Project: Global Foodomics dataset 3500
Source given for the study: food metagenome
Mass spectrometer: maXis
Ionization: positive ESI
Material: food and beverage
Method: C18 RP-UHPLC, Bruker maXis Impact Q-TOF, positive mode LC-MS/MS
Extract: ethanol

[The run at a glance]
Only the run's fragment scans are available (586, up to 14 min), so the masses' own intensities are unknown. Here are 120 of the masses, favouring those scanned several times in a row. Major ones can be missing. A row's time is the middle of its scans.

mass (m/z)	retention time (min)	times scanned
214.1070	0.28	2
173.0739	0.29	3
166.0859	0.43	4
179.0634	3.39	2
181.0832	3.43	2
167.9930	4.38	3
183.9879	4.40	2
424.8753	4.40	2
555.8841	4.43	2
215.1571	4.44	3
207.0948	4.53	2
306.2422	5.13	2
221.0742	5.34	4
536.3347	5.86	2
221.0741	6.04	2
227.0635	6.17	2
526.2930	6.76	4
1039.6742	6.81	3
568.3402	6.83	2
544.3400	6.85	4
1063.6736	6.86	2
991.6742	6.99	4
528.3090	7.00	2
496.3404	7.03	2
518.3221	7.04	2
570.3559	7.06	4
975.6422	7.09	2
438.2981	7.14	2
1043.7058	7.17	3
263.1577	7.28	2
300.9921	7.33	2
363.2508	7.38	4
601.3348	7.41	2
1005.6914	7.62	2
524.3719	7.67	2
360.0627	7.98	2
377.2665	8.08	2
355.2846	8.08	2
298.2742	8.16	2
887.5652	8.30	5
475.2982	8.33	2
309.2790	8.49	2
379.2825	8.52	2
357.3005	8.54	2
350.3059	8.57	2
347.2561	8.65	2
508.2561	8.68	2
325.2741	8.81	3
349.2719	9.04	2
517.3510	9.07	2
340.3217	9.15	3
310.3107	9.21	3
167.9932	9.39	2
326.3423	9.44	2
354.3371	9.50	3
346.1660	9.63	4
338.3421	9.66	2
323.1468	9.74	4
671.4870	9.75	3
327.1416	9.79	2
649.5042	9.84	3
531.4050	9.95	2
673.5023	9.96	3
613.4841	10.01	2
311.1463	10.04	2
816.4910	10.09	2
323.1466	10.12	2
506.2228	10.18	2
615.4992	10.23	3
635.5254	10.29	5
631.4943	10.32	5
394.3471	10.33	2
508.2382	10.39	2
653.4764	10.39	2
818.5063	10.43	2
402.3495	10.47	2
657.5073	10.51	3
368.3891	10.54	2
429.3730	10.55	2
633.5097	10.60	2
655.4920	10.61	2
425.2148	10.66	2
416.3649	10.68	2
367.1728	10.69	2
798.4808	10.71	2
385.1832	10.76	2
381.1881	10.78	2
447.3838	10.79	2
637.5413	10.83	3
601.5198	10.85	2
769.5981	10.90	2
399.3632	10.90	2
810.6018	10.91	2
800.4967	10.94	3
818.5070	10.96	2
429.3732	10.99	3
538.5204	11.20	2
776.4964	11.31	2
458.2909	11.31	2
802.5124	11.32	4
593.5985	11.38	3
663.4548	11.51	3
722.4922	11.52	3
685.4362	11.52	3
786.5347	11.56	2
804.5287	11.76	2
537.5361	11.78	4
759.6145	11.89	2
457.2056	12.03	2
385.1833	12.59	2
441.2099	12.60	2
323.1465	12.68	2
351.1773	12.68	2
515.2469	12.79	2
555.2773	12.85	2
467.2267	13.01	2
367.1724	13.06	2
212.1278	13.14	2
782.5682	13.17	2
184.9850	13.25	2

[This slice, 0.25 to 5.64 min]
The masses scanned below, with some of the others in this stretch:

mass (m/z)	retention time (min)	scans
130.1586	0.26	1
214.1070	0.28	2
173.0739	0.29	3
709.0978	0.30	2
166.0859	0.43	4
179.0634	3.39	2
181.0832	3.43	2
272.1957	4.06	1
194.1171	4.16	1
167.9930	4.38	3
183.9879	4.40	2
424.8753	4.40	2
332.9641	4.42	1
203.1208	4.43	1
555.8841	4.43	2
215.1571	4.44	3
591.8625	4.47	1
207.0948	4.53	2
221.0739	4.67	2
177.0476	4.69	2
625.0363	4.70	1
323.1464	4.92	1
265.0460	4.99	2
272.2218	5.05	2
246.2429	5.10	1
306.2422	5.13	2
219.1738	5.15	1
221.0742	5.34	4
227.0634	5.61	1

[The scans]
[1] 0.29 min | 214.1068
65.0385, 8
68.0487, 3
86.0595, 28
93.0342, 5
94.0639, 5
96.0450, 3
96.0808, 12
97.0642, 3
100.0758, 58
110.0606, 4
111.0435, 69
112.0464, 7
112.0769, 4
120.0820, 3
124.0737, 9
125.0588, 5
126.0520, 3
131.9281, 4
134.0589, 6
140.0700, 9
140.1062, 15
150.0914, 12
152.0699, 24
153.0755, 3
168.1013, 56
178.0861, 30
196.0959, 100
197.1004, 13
Assigned product ions: 196.0959 C10H14NO3+, 111.0435 C6H7O2+, 100.0758 C5H10NO+. C10H16NO4+; most likely C10H15NO4 as [M+H]+. No structure assigned. (p = 0.95).
Candidates for C10H15NO4 [M+H]+, with the chance of each: 2,5-dihydroxy-5-methyl-3-morpholin-4-ylcyclopent-2-en-1-one, CC1(O)CC(N2CCOCC2)=C(O)C1=O, p=0.43; not listed, p=0.57

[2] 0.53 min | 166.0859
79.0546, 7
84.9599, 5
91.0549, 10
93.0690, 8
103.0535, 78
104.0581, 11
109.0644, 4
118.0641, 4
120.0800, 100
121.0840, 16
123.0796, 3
Phenylalanine, C9H11NO2, [M+H]+, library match (level 2). SMILES NC(Cc1ccccc1)C(=O)O. (Organic acids and derivatives / Carboxylic acids and derivatives)

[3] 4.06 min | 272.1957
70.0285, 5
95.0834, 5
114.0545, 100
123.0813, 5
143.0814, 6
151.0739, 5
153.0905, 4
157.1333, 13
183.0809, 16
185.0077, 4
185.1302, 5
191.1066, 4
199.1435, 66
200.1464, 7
Low-mass fragments fit 157.1333 C8H17N2O+, 143.0814 C6H11N2O2+, 114.0545 C5H8NO2+. Formula: undetermined. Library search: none.

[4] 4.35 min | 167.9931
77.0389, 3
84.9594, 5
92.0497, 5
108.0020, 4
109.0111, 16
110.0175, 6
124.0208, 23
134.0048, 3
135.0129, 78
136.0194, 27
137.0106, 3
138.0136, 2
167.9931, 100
Level 2: 2-Mercaptobenzothiazole | C7H5NS2 | [M+H]+ | S=c1[nH]c2ccccc2s1 Stereochemistry is not determined. Class: Organoheterocyclic compounds / Benzothiazoles.

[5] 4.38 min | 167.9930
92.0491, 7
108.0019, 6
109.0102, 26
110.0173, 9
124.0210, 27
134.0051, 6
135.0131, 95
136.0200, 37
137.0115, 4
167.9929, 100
C7H5NS2, seen as [M+H]+. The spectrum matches 2-Mercaptobenzothiazole, S=c1[nH]c2ccccc2s1 (MSI level 2). Belongs to Organoheterocyclic compounds > Benzothiazoles.

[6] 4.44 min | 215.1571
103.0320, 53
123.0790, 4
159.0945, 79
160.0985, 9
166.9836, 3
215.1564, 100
C11H23N2S+; most likely C11H22N2S as [M+H]+. No structure assigned. (p = 0.98).
Candidates for C11H22N2S [M+H]+, with the chance of each: CCCCN(CCCC)C1=NCCS1 (in silico), p=0.05; 1,3-dibutylimidazolidine-2-thione, CCCCN1CCN(CCCC)C1=S, p=0.05; not listed, p=0.90

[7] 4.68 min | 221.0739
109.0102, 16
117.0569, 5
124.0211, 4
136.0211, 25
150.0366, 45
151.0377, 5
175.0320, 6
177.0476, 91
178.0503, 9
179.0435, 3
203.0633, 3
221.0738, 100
Peaks explained: 177.0476 C9H9N2S+, 150.0366 C8H8NS+, 136.0211 C7H6NS+. Neutral formula C11H12N2OS ([M+H]+); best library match 2-(4-Morpholinyl)benzothiazole, SMILES c1ccc2sc(N3CCOCC3)nc2c1. (Organoheterocyclic compounds / Benzothiazoles)

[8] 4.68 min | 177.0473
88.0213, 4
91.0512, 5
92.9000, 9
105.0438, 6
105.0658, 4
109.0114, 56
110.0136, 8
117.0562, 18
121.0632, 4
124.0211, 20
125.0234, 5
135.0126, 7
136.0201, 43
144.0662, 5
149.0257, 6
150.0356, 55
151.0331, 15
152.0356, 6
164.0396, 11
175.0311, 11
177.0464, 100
Mass differences fit HCN to 150.0356. Low-mass fragments fit 105.0658 C3H9N2O2+. Formula: undetermined. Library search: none.

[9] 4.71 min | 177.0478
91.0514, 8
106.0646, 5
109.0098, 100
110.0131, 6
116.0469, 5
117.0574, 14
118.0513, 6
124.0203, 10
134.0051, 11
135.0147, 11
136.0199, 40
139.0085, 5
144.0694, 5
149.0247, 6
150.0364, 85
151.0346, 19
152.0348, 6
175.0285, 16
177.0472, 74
Composition C9H9N2S+; not identified further. May be an in-source fragment. (p = 0.98)

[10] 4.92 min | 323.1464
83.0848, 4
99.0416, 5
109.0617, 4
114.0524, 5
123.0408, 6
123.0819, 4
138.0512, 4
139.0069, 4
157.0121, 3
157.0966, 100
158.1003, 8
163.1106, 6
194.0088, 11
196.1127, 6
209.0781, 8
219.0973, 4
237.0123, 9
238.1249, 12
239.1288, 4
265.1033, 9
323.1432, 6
Ion formula probably C15H24NaO6+. The call may need more than this one scan. Some main peaks are unassigned, so the spectrum may be mixed.

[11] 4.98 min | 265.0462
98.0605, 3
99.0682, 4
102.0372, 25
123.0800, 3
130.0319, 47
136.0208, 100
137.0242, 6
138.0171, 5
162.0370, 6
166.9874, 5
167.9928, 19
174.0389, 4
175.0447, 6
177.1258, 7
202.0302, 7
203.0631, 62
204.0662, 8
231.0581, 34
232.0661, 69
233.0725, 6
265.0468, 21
Mass differences fit H2S to 231.0581. Tentative formulas, best first: C12H13N2OS2+ 0.76. The first would be C12H12N2OS2 as [M+H]+. Under C12H13N2OS2+: fragments: 203.0631 C11H11N2S+, 136.0208 C7H6NS+, 130.0319 C5H8NOS+. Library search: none.

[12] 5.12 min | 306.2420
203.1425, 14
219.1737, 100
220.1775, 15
Assigned product ions: 219.1737 C15H23O+, 203.1425 C14H19O+. Composition C19H32NO2+; not identified further. (p = 1.00) Likely class: Benzene and substituted derivatives.

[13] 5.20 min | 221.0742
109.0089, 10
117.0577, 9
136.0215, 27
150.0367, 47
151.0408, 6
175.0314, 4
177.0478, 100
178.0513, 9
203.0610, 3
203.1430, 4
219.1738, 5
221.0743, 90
[M+H]+ of 2-(4-Morpholinyl)benzothiazole (C11H12N2OS); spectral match. c1ccc2sc(N3CCOCC3)nc2c1. Class: Organoheterocyclic compounds / Benzothiazoles.

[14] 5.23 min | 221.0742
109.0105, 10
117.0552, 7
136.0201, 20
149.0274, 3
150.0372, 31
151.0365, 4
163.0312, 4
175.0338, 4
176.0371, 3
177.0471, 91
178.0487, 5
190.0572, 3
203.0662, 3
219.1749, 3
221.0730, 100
[M+H]+ of 2-(4-Morpholinyl)benzothiazole (C11H12N2OS); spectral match. C1CN(c2nc3ccccc3s2)CCO1. Class: Organoheterocyclic compounds > Benzothiazoles.

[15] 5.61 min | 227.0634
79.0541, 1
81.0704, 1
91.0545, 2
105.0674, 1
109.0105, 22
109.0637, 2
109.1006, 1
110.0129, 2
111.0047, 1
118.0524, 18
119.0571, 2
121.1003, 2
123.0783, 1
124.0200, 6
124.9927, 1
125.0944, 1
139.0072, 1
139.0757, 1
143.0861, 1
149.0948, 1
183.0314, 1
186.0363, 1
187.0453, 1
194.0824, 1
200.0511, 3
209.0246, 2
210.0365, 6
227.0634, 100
Mass differences fit NH3 to 210.0365, HCN to 200.0511. Assigned product ions: 210.0365 C13H8NS+, 186.0363 C11H8NS+, 109.0105 C6H5S+, 91.0545 C7H7+. C13H11N2S+; most likely C13H10N2S as [M+H]+. No structure assigned. (p = 0.89).
Candidates for C13H10N2S [M+H]+, with the chance of each: 4-(1,3-benzothiazol-2-yl)aniline, Nc1ccc(-c2nc3ccccc3s2)cc1, p=0.31; not listed, p=0.69

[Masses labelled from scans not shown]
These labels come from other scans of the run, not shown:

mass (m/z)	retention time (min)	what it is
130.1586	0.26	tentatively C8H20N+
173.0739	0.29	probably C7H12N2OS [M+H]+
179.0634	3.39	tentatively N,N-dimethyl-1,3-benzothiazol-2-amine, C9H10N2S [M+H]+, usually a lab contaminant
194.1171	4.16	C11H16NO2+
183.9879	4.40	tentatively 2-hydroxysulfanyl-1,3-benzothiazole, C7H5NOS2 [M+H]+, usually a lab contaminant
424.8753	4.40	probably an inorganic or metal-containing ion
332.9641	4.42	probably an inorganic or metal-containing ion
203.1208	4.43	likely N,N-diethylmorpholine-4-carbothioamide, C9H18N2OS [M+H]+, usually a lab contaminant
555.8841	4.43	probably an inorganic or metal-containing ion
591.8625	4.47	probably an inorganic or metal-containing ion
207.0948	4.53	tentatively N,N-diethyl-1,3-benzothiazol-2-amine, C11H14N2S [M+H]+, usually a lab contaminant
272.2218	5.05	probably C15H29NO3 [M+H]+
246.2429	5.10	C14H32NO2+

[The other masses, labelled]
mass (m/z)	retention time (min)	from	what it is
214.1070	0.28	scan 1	probably C10H15NO4 [M+H]+
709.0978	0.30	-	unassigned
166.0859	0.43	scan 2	putatively Phenylalanine, C9H11NO2 [M+H]+
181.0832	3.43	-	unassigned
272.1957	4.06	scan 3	unassigned
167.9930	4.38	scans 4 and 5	putatively 2-Mercaptobenzothiazole, C7H5NS2 [M+H]+, usually a lab contaminant
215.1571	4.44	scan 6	probably C11H22N2S [M+H]+
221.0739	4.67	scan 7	putatively 2-(4-Morpholinyl)benzothiazole, C11H12N2OS [M+H]+, usually a lab contaminant
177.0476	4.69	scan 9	probably C9H9N2S+
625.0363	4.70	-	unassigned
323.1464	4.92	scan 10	tentatively C15H24NaO6+ (the spectrum may be mixed)
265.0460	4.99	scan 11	unassigned
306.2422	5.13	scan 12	C19H32NO2+
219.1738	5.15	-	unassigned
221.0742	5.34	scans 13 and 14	putatively 2-(4-Morpholinyl)benzothiazole, C11H12N2OS [M+H]+, usually a lab contaminant
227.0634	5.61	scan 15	probably C13H10N2S [M+H]+